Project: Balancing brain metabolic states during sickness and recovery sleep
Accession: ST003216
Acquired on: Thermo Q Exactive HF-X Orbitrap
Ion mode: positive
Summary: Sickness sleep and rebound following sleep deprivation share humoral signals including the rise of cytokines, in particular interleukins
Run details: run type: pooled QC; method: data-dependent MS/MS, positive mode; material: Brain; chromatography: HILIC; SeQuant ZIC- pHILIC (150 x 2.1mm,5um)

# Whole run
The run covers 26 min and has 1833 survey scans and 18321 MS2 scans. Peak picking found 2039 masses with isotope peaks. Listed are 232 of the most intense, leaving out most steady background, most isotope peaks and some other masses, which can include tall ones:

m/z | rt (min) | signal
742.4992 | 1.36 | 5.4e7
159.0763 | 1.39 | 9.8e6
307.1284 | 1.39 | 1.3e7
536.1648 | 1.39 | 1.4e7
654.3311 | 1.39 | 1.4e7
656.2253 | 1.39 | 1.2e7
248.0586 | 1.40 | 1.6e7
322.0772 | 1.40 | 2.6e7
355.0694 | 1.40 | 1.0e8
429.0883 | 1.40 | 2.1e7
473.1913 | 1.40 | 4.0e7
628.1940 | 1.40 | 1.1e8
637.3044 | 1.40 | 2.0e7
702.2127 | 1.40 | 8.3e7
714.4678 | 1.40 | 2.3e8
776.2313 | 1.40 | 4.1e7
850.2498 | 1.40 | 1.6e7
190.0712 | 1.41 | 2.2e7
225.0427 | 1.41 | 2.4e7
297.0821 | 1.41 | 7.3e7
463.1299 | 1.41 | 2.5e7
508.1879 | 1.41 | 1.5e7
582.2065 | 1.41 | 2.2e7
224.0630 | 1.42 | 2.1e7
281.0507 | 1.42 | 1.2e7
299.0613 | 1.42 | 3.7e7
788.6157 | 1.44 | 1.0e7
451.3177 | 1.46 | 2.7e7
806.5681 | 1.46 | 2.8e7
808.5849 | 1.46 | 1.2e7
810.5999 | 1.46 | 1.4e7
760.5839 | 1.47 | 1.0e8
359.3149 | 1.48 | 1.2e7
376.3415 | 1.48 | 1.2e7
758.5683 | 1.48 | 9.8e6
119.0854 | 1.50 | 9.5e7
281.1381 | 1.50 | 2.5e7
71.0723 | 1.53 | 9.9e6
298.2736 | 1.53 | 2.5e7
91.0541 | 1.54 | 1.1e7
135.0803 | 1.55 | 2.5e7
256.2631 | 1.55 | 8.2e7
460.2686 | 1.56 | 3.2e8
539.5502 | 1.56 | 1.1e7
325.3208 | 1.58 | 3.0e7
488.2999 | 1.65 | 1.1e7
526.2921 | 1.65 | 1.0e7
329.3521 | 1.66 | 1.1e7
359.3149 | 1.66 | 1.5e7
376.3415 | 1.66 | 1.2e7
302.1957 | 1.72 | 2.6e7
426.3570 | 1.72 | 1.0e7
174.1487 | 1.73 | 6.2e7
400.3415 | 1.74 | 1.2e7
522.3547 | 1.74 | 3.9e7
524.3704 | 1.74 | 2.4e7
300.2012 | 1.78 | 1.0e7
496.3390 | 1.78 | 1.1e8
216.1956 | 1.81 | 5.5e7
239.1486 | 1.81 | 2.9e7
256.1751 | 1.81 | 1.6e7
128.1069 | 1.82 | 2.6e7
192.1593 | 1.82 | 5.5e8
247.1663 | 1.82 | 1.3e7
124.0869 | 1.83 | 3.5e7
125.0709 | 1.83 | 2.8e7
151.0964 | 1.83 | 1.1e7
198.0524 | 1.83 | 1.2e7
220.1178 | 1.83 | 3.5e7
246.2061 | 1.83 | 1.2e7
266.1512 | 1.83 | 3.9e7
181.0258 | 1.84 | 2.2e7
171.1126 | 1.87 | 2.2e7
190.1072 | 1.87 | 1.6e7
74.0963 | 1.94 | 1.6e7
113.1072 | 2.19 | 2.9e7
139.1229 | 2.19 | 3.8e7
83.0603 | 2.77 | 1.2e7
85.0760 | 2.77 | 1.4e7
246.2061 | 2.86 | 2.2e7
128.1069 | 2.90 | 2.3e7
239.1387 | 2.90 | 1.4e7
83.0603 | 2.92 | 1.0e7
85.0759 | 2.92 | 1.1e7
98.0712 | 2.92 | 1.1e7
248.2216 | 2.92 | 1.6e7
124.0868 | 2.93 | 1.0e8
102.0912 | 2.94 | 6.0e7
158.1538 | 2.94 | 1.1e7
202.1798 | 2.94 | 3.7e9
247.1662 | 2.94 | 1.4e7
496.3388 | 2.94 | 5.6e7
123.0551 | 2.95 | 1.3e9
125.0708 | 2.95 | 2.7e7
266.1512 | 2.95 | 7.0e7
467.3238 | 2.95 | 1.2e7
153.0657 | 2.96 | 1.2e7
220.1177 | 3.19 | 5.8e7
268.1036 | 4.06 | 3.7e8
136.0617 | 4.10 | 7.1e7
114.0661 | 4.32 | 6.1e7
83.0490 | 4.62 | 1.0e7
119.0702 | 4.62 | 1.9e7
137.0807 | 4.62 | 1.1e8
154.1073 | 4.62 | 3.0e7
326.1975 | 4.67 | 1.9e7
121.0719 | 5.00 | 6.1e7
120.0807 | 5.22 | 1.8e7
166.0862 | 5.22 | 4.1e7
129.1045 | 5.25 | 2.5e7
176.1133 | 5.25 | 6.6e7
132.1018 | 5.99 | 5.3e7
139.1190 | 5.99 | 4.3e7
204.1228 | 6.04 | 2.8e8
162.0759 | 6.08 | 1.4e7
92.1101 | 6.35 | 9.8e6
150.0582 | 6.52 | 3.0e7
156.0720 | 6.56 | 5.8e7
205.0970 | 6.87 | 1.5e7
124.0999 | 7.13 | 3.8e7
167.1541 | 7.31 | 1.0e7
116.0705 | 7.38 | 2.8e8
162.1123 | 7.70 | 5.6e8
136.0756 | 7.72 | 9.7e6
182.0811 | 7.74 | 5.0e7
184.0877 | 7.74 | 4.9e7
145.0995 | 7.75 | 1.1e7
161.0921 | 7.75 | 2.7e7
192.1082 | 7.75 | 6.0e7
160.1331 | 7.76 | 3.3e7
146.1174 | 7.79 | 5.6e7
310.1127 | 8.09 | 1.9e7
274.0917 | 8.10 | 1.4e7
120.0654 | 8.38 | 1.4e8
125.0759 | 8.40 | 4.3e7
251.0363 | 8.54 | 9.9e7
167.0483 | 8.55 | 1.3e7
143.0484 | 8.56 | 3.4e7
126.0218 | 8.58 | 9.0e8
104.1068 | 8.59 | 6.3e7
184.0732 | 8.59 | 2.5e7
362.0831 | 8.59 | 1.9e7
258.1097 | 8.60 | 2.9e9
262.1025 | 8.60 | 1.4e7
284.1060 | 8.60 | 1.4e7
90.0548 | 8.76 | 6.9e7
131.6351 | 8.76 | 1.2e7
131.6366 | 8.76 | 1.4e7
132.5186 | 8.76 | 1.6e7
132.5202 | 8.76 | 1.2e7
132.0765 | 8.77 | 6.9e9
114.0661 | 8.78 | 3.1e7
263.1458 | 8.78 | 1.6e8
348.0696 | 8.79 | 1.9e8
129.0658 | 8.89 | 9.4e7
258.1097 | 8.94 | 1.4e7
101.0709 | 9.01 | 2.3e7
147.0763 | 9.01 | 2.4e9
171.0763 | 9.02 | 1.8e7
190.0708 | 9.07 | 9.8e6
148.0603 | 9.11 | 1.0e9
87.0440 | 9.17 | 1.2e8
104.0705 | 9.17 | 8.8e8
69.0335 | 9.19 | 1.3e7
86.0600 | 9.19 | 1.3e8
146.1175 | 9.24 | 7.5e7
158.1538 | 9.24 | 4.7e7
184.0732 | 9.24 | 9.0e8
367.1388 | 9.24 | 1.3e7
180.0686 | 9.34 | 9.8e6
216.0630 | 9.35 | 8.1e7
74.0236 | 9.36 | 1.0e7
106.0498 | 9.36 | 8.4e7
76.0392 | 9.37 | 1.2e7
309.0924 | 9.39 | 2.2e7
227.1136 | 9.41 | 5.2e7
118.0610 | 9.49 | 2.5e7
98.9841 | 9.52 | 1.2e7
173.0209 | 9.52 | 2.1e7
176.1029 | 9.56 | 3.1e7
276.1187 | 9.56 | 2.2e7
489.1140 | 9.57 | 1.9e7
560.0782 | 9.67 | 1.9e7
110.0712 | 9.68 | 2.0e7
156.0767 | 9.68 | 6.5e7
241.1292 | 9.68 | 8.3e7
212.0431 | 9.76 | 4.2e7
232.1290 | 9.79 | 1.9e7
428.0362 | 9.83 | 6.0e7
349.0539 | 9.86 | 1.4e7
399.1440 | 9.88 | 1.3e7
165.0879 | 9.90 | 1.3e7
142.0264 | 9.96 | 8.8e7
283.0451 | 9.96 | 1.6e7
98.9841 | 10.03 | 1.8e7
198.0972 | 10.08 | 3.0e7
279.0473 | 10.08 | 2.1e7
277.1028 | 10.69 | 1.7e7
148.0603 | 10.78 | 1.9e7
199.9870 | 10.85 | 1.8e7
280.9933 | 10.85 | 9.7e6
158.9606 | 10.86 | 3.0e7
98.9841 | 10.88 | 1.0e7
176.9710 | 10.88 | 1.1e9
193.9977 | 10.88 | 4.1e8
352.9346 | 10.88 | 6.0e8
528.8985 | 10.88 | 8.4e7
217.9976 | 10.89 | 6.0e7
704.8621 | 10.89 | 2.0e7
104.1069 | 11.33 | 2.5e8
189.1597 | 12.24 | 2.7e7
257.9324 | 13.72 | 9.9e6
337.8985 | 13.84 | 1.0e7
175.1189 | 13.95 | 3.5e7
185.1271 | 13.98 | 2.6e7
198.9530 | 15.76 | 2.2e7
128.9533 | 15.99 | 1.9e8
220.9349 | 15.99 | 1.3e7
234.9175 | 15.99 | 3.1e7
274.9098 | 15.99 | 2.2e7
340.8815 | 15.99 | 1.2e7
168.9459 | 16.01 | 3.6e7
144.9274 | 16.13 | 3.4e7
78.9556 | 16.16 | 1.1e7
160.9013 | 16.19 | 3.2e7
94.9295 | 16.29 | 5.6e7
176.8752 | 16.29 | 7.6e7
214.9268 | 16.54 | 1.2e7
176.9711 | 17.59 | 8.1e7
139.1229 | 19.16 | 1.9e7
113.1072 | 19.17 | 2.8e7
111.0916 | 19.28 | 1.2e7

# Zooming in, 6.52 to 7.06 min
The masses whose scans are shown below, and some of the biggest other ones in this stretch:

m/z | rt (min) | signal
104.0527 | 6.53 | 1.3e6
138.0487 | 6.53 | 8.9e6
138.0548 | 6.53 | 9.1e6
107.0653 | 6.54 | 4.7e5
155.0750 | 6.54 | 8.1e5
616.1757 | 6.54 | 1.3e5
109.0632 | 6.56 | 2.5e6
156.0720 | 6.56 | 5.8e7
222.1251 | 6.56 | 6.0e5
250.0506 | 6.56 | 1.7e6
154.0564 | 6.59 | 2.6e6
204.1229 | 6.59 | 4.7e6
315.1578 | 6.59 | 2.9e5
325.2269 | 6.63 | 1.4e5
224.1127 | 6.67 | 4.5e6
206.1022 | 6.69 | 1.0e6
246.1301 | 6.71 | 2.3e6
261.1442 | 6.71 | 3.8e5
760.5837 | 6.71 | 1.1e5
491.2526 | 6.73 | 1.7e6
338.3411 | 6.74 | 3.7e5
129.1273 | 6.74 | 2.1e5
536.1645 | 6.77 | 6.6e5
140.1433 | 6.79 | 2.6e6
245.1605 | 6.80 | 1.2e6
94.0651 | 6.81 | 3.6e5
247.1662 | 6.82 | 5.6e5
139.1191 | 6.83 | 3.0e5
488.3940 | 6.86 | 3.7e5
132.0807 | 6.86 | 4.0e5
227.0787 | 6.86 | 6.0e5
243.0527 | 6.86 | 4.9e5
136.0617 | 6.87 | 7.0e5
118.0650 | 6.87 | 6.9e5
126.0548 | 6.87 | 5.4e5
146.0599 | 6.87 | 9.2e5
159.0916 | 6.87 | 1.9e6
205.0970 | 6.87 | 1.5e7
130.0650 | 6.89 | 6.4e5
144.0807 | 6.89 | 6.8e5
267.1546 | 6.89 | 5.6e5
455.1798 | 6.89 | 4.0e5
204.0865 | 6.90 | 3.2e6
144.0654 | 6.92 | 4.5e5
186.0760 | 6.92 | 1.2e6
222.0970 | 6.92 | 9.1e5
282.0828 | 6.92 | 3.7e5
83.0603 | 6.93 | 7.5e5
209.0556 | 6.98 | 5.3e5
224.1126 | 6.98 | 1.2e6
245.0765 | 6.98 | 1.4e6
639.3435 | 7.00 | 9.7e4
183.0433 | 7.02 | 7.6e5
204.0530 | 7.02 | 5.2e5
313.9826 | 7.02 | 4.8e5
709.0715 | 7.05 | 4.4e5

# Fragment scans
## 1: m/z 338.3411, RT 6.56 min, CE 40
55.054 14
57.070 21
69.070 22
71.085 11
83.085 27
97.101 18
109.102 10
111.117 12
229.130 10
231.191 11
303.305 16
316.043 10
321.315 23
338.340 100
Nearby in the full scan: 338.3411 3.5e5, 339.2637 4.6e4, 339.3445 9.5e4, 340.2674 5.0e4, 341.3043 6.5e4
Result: The ion is C22H44NO+.
Fragment ions:
  338.340 = C22H44NO+ precursor
  321.315 = C22H41O+ (loss of NH3)
  303.305 = C22H39+ (loss of H2O + NH3)
  111.117 = C8H15+
  109.102 = C8H13+
  97.101 = C7H13+
  83.085 = C6H11+
  71.085 = C5H11+
  69.070 = C5H9+
  57.070 = C4H9+
  55.054 = C4H7+

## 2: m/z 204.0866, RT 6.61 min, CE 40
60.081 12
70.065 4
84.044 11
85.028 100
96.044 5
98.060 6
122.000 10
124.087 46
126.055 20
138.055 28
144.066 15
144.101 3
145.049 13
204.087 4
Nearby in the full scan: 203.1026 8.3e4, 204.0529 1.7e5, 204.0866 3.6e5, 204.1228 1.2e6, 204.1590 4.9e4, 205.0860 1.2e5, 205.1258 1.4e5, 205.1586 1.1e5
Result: Tentatively N-acetylglucosamine, CC(=O)NC1C(O)OC(CO)C(O)C1O (C8H15NO6, [M+H-H2O]+). Class: Organooxygen compounds. The spectrum may be mixed.
Fragment ions:
  204.087 = C8H14NO5+ precursor
  145.049 = C6H9O4+ (loss of C2H5NO)
  144.066 = C6H10NO3+ (loss of C2H4O2)
  138.055 = C7H8NO2+
  126.055 = C6H8NO2+ (loss of C2H6O3)
  98.060 = C5H8NO+ (loss of C3H6O4)
  96.044 = C5H6NO+ (loss of C3H8O4)
  85.028 = C4H5O2+ (loss of C4H9NO3)
  84.044 = C4H6NO+ (loss of C4H8O4)
  70.065 = C4H8N+ (loss of C4H6O5)
  60.081 = C3H10N+ (loss of C5H4O5)
Chance of each structure:
  N-acetylglucosamine, CC(=O)NC1C(O)OC(CO)C(O)C1O as [M+H-H2O]+, p=55%
  N-Acetyl-glucopyranosylamine, CC(=O)NC1OC(CO)C(O)C(O)C1O as [M+H-H2O]+, p=9%
  CC1=NC2C(O1)OC(CO)C(O)C2O as [M+H]+, p=3%
  something else, p=33%

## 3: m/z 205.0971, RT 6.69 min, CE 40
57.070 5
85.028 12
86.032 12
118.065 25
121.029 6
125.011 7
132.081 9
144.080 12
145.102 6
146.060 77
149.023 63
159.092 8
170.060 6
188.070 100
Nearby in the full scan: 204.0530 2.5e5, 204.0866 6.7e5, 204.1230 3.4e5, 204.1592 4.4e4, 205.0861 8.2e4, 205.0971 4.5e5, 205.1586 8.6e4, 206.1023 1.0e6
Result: Mass differences fit NH3 to 188.070. Low-mass fragments fit 159.092 C10H11N2+, 144.080 C10H10N+, 132.081 C9H10N+, 118.065 C8H8N+, 85.028 C4H5O2+, 57.070 C4H9+.

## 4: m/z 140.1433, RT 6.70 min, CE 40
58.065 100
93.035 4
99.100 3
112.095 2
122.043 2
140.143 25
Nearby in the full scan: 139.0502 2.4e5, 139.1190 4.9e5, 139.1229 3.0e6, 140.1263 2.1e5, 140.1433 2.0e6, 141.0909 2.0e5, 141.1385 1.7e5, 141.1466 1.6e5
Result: The ion is C9H18N+.
Fragment ions:
  140.143 = C9H18N+ precursor
  58.065 = C3H8N+ (loss of C6H10)

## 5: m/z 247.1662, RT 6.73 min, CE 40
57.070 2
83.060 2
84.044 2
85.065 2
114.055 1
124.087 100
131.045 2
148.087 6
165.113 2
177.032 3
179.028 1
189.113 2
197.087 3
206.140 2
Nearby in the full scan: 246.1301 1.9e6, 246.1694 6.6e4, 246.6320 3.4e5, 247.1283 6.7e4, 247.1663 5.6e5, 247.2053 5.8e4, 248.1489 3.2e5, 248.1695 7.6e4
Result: Ion formula probably C12H19N6+.
Fragment ions:
  148.087 = C8H10N3+ (loss of C4H9N3)
  124.087 = C6H10N3+ (loss of C6H9N3)

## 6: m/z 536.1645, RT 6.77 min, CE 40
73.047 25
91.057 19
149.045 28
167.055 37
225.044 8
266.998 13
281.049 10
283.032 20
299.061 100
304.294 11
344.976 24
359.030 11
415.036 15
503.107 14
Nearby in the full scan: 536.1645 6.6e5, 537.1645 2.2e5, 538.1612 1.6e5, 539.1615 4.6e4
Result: Reads as siloxane background ion.

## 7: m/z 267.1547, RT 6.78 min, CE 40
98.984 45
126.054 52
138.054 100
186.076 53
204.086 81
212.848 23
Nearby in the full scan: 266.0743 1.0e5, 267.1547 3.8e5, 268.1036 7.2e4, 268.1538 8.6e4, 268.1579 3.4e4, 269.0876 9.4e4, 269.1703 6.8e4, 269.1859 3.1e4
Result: Tentatively CCOC1OC(CO)C(O)C(O)C1NC(C)=O (C10H19NO6, [M+NH4]+). Class: Organooxygen compounds.
Fragment ions:
  204.086 = C8H14NO5+
  186.076 = C8H12NO4+
  138.054 = C7H8NO2+
  126.054 = C6H8NO2+
Chance of each structure for C10H19NO6 [M+NH4]+:
  CCOC1OC(CO)C(O)C(O)C1NC(C)=O, p=52%
  something else, p=48%

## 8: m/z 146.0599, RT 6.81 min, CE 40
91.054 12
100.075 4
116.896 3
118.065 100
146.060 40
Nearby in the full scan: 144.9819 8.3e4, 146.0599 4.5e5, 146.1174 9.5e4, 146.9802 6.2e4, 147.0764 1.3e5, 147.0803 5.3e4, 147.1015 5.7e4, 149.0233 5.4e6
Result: The ion is C9H8NO+. Possibly formed in the source.
Fragment ions:
  146.060 = C9H8NO+ precursor
  118.065 = C8H8N+ (loss of CO)
  91.054 = C7H7+ (loss of C2HNO)

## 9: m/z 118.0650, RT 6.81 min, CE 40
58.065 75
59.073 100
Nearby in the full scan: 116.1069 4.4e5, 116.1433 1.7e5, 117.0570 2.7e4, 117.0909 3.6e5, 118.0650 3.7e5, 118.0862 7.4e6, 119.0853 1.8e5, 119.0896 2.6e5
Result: The ion is C8H8N+. The spectrum may be mixed.

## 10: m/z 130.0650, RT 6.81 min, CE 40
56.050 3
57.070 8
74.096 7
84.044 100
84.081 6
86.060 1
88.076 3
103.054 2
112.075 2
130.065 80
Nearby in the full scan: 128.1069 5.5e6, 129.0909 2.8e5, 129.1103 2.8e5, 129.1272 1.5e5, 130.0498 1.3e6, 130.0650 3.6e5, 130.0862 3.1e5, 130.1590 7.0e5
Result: Ion formula probably C9H8N+. Possibly formed in the source. The spectrum may be mixed.

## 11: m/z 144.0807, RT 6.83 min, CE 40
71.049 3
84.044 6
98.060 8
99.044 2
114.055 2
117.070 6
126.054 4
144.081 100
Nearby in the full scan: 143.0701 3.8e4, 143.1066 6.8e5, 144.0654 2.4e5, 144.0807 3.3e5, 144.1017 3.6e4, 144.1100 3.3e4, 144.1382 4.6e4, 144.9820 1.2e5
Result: The ion is C10H10N+. The spectrum may be mixed.

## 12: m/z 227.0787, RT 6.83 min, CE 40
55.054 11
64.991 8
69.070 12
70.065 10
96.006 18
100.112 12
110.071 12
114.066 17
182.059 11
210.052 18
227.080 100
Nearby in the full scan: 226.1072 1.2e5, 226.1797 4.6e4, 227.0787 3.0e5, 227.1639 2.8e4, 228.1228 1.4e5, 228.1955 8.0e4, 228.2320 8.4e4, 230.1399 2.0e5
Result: Tentatively Tryptophan, NC(Cc1c[nH]c2ccccc12)C(=O)O (C11H12N2O2, [M+Na]+).
Fragment ions:
  227.080 = C11H12N2NaO2+ precursor
  210.052 = C11H9NNaO2+ (loss of NH3)
  96.006 = C2H3NNaO2+ (loss of C9H9N)
  70.065 = C4H8N+ (loss of C7H4NNaO2)
  69.070 = C5H9+ (loss of C6H3N2NaO2)
  55.054 = C4H7+ (loss of C7H5N2NaO2)
Chance of each structure for C11H12N2O2 [M+Na]+:
  Tryptophan, NC(Cc1c[nH]c2ccccc12)C(=O)O, p=61%
  something else, p=39%

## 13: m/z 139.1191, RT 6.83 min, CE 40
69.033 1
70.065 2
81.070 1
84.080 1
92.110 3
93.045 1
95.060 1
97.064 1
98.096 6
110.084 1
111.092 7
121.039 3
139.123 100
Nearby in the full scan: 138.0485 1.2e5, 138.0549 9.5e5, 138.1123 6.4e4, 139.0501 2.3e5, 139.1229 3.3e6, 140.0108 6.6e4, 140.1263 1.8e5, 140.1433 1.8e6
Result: Not annotated. The spectrum may be mixed.

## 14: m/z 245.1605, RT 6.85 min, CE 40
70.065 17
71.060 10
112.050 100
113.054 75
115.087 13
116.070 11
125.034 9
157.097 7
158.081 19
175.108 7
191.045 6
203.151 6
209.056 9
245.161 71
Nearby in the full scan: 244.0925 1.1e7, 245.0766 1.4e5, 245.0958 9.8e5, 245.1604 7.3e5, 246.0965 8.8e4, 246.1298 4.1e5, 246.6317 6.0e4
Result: Ion C10H21N4O3+, likely [M+H]+ of C10H20N4O3; structure open. Class: Carboxylic acids and derivatives. A better scan would help confirm this. The spectrum may be mixed.
Fragment ions:
  245.161 = C10H21N4O3+ precursor
  203.151 = C8H19N4O2+ (loss of C2H2O)
  175.108 = C7H15N2O3+ (loss of C3H6N2)
  158.081 = C7H12NO3+ (loss of C3H9N3)
  157.097 = C7H13N2O2+ (loss of C3H8N2O)
  125.034 = C5H5N2O2+
  116.070 = C5H10NO2+ (loss of C5H11N3O)
  115.087 = C5H11N2O+ (loss of C5H10N2O2)
  112.050 = C4H6N3O+ (loss of C6H15NO2)
  71.060 = C3H7N2+ (loss of C7H14N2O3)
  70.065 = C4H8N+ (loss of C6H13N3O3)
Chance of each structure for C10H20N4O3 [M+H]+:
  CN=C(NC)NCCCC(NC(C)=O)C(=O)O (in silico), p=20%
  something else, p=80%

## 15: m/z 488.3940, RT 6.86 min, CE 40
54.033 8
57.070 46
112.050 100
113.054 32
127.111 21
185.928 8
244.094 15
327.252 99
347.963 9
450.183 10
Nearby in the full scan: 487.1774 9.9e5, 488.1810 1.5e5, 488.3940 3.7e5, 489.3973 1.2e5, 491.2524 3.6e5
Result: The ion is C27H54NO6+. Class: Glycerolipids.
Fragment ions:
  327.252 = C19H35O4+ (loss of C8H19NO2)
  127.111 = C8H15O+
  57.070 = C4H9+

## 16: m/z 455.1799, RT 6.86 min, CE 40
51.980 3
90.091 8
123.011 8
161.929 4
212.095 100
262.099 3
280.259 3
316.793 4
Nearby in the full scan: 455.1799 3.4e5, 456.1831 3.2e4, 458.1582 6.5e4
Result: Low-mass fragments fit 90.091 C4H12NO+.

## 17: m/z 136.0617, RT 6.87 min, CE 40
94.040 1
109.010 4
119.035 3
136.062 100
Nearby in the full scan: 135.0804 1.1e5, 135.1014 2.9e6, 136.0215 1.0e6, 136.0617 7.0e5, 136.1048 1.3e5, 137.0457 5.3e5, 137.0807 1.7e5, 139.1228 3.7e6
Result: The ion is C5H6N5+. The spectrum may be mixed.
Fragment ions:
  136.062 = C5H6N5+ precursor
  119.035 = C5H3N4+ (loss of NH3)
  94.040 = C4H4N3+ (loss of CH2N2)

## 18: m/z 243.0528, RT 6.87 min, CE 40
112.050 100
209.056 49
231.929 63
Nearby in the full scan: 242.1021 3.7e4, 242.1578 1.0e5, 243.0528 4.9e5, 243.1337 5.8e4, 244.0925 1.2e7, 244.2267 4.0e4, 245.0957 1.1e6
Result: Comes out with scan 12, and the two masses fit one molecule, C11H12N2O2, as [M+Na]+ there and [M+K]+ here. The ion is then C11H12KN2O2+.

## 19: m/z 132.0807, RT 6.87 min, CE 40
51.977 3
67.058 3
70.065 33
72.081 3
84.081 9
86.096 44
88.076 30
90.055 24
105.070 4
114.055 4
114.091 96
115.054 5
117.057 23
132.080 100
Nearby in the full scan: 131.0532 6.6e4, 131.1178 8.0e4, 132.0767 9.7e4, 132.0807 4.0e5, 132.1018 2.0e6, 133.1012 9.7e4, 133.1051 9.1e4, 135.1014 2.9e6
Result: The ion is C9H10N+. The spectrum may be mixed.

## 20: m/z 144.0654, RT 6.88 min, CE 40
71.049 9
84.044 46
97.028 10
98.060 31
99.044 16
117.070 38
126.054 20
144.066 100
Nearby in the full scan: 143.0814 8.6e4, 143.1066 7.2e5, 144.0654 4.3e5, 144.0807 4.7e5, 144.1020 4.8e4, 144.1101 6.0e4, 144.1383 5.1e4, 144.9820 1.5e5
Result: The ion is C6H10NO3+. Possibly formed in the source.
Fragment ions:
  144.066 = C6H10NO3+ precursor
  126.054 = C6H8NO2+ (loss of H2O)
  99.044 = C5H7O2+ (loss of CH3NO)
  98.060 = C5H8NO+ (loss of CH2O2)
  97.028 = C5H5O2+ (loss of CH5NO)
  84.044 = C4H6NO+ (loss of C2H4O2)
  71.049 = C4H7O+ (loss of C2H3NO2)

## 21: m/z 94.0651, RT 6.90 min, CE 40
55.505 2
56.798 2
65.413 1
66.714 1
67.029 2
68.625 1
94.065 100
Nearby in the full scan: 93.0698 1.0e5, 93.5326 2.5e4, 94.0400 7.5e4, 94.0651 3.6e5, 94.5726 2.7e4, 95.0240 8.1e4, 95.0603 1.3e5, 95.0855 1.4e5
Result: Ion formula probably C6H8N+. Another ion of the same compound would help confirm this.

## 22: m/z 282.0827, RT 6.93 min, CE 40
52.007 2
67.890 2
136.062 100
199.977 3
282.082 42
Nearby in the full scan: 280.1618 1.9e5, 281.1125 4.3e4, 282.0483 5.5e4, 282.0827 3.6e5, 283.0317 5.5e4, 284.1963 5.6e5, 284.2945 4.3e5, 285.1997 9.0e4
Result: Ion formula probably C10H12N5O5+.
Fragment ions:
  282.082 = C10H12N5O5+ precursor
  136.062 = C5H6N5+ (loss of C5H6O5)
Chance of each structure for C10H11N5O5 [M+H]+:
  9-riburonosyladenine, Nc1ncnc2c1ncn2C1OC(C(=O)O)C(O)C1O, p=32%
  something else, p=68%

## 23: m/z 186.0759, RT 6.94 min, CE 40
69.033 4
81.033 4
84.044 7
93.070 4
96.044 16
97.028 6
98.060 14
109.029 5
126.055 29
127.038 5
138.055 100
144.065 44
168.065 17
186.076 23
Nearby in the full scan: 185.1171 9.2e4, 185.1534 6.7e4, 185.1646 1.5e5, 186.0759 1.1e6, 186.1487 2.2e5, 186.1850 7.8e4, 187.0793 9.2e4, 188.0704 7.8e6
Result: This mass peaks at the same time as that of scan 2, and the two masses fit one molecule, C8H15NO6, as [M+H-H2O]+ there and [M+H-2H2O]+ here. So this ion is probably C8H12NO4+.
Fragment ions:
  186.076 = C8H12NO4+ precursor
  168.065 = C8H10NO3+ (loss of H2O)
  144.065 = C6H10NO3+ (loss of C2H2O)
  138.055 = C7H8NO2+ (loss of CH4O2)
  127.038 = C6H7O3+ (loss of C2H5NO)
  126.055 = C6H8NO2+ (loss of C2H4O2)
  109.029 = C6H5O2+ (loss of C2H7NO2)
  98.060 = C5H8NO+ (loss of C3H4O3)
  97.028 = C5H5O2+ (loss of C3H7NO2)
  96.044 = C5H6NO+ (loss of C3H6O3)
  84.044 = C4H6NO+ (loss of C4H6O3)

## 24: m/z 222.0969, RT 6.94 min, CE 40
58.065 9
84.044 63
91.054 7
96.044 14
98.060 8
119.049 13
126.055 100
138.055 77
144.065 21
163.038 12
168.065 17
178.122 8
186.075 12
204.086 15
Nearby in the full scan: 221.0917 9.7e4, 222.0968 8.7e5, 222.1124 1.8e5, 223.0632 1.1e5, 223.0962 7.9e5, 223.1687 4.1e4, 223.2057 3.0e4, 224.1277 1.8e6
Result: This mass peaks at the same time as that of scan 2, and the two masses fit one molecule, C8H15NO6, as [M+H-H2O]+ there and [M+H]+ here. That would make the ion C8H16NO6+.
Fragment ions:
  204.086 = C8H14NO5+ (loss of H2O)
  186.075 = C8H12NO4+ (loss of 2 H2O)
  168.065 = C8H10NO3+ (loss of 3 H2O)
  144.065 = C6H10NO3+ (loss of C2H6O3)
  138.055 = C7H8NO2+
  126.055 = C6H8NO2+
  98.060 = C5H8NO+ (loss of C3H8O5)
  96.044 = C5H6NO+
  91.054 = C7H7+
  84.044 = C4H6NO+ (loss of C4H10O5)
  58.065 = C3H8N+ (loss of C5H8O6)

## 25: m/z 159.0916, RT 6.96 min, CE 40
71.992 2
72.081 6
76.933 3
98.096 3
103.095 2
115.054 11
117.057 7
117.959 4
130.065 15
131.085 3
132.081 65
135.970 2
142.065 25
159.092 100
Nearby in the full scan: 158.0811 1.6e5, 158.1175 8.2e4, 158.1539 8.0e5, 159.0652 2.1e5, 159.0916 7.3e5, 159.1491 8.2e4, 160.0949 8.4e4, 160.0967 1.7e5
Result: The ion is C10H11N2+.
Fragment ions:
  159.092 = C10H11N2+ precursor
  142.065 = C10H8N+ (loss of NH3)
  132.081 = C9H10N+ (loss of HCN)
  130.065 = C9H8N+ (loss of CH3N)
  117.057 = C8H7N+•
  115.054 = C9H7+ (loss of CH4N2)

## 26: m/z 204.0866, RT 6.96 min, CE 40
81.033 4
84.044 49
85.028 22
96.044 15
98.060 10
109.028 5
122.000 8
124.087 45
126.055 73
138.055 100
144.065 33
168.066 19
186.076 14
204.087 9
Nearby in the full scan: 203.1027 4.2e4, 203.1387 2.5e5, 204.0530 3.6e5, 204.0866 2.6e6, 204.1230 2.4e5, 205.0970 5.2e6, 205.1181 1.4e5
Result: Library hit: N-acetylglucosamine; C8H15NO6; [M+H-H2O]+; CC(O)=NC1C(O)OC(CO)C(O)C1O. The isomer N-Acetyl-D-Mannosamine (CC(=O)NC(C=O)C(O)C(O)C(O)CO) fits about as well. Compound class: Organic oxygen compounds / Organooxygen compounds.
Fragment ions:
  204.087 = C8H14NO5+ precursor
  186.076 = C8H12NO4+ (loss of H2O)
  168.066 = C8H10NO3+ (loss of 2 H2O)
  144.065 = C6H10NO3+ (loss of C2H4O2)
  138.055 = C7H8NO2+
  126.055 = C6H8NO2+ (loss of C2H6O3)
  109.028 = C6H5O2+
  98.060 = C5H8NO+ (loss of C3H6O4)
  96.044 = C5H6NO+ (loss of C3H8O4)
  84.044 = C4H6NO+ (loss of C4H8O4)
  81.033 = C5H5O+ (loss of C3H9NO4)

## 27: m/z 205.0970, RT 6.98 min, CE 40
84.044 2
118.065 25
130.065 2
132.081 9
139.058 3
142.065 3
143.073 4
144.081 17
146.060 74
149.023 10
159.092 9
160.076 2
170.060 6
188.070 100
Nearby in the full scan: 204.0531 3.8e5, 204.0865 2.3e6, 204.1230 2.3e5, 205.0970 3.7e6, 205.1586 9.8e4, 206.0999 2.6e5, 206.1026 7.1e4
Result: Elutes with scan 12, and together they fit one molecule, C11H12N2O2, as [M+Na]+ there and [M+H]+ here. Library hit: Tryptophan; C11H12N2O2; [M+H]+; NC(Cc1c[nH]c2ccccc12)C(=O)O. The spectrum does not separate it from O=C(O)CNCc1c[nH]c2ccccc12. Class: Indoles and derivatives.
Fragment ions:
  188.070 = C11H10NO2+ (loss of NH3)
  170.060 = C11H8NO+ (loss of H2O + NH3)
  160.076 = C10H10NO+ (loss of CH3NO)
  159.092 = C10H11N2+ (loss of CH2O2)
  146.060 = C9H8NO+ (loss of C2H5NO)
  144.081 = C10H10N+ (loss of CH3NO2)
  142.065 = C10H8N+ (loss of CH5NO2)
  132.081 = C9H10N+ (loss of C2H3NO2)
  130.065 = C9H8N+ (loss of C2H5NO2)
  118.065 = C8H8N+ (loss of C3H5NO2)

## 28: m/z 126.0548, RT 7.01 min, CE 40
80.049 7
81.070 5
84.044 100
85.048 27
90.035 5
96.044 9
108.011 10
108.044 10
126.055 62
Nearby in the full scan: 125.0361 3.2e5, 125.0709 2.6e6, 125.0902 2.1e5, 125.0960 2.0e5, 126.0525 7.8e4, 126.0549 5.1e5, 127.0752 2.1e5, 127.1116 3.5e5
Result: The ion is C6H8NO2+. Possibly formed in the source.
Fragment ions:
  126.055 = C6H8NO2+ precursor
  108.044 = C6H6NO+ (loss of H2O)
  96.044 = C5H6NO+ (loss of CH2O)
  84.044 = C4H6NO+ (loss of C2H2O)
  80.049 = C5H6N+ (loss of CH2O2)

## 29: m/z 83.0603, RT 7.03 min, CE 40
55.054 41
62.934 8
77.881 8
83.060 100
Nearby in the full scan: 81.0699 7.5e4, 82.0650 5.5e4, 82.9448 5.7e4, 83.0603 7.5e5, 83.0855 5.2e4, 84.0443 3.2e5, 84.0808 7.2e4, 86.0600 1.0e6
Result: The ion is C4H7N2+.

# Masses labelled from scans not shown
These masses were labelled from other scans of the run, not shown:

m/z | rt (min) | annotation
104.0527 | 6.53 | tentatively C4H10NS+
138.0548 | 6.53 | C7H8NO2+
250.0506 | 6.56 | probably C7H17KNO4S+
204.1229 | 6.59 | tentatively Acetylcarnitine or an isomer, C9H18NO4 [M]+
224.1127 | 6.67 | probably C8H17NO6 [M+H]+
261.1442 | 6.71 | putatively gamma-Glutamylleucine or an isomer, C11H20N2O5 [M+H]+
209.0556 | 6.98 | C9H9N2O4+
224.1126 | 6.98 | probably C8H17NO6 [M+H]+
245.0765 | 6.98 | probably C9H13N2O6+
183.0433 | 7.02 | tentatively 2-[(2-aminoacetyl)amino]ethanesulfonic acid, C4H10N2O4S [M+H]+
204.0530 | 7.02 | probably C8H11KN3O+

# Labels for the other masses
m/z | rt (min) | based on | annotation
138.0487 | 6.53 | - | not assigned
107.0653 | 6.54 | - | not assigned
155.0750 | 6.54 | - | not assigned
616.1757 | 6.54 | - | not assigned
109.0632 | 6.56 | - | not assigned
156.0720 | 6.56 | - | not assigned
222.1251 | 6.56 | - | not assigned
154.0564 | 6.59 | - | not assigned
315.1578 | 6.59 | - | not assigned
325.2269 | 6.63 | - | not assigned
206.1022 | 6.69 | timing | probably [M+H-H2O]+ of the molecule that gives 224.1127 (C8H17NO6)
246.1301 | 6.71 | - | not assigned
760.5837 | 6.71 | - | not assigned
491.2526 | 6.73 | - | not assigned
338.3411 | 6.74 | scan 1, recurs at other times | C22H44NO+ (perhaps background, or a peak's tail)
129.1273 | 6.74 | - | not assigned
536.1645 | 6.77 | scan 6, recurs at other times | probably a siloxane background ion (perhaps background, or a peak's tail)
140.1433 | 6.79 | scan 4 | C9H18N+
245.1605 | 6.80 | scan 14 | probably C10H20N4O3 [M+H]+ (the spectrum may be mixed)
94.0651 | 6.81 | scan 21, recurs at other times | tentatively C6H8N+ (perhaps background, or a peak's tail)
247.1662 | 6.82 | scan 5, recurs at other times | tentatively C12H19N6+ (perhaps background, or a peak's tail)
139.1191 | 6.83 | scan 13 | not assigned
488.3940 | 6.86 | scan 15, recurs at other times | C27H54NO6+ (perhaps background, or a peak's tail)
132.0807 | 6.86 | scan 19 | probably C9H10N+ (the spectrum may be mixed)
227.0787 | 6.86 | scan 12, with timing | probably [M+Na]+ of the molecule that gives 205.0970 (putatively Tryptophan or an isomer)
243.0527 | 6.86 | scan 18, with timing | probably [M+K]+ of the molecule that gives 205.0970 (putatively Tryptophan or an isomer)
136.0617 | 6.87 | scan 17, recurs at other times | C5H6N5+ (the spectrum may be mixed) (perhaps background, or a peak's tail)
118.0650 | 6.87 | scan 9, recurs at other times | probably C8H8N+ (the spectrum may be mixed) (perhaps background, or a peak's tail)
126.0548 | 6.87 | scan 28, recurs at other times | C6H8NO2+ (perhaps background, or a peak's tail)
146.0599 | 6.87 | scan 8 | C9H8NO+
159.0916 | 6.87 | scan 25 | C10H11N2+
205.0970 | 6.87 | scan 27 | putatively Tryptophan or an isomer, C11H12N2O2 [M+H]+
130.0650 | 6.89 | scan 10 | tentatively C9H8N+ (the spectrum may be mixed)
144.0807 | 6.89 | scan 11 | probably C10H10N+ (the spectrum may be mixed)
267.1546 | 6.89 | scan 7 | tentatively CCOC1OC(CO)C(O)C(O)C1NC(C)=O, C10H19NO6 [M+NH4]+
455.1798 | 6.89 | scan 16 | not assigned
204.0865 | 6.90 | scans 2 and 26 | putatively N-acetylglucosamine or an isomer, C8H15NO6 [M+H-H2O]+
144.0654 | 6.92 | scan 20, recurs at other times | C6H10NO3+ (perhaps background, or a peak's tail)
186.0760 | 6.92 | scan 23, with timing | probably [M+H-2H2O]+ of the molecule that gives 204.0865 (putatively N-acetylglucosamine or an isomer)
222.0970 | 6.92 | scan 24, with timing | probably [M+H]+ of the molecule that gives 204.0865 (putatively N-acetylglucosamine or an isomer)
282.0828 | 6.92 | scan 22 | tentatively C10H12N5O5+
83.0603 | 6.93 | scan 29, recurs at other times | probably C4H7N2+ (perhaps background, or a peak's tail)
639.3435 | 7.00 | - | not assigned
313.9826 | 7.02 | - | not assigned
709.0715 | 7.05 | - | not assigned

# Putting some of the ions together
- At 6.67 min, 2 masses probably come from one molecule, C8H17NO6: 224.1127 [M+H]+ and 206.1022 [M+H-H2O]+.
- At 6.87 min, 3 masses probably come from one molecule, putatively Tryptophan or an isomer (C11H12N2O2): 205.0970 [M+H]+, 227.0787 [M+Na]+ and 243.0527 [M+K]+.
- At 6.90 min, 3 masses probably come from one molecule, putatively N-acetylglucosamine or an isomer (C8H15NO6): 204.0865 [M+H-H2O]+, 222.0970 [M+H]+ and 186.0760 [M+H-2H2O]+.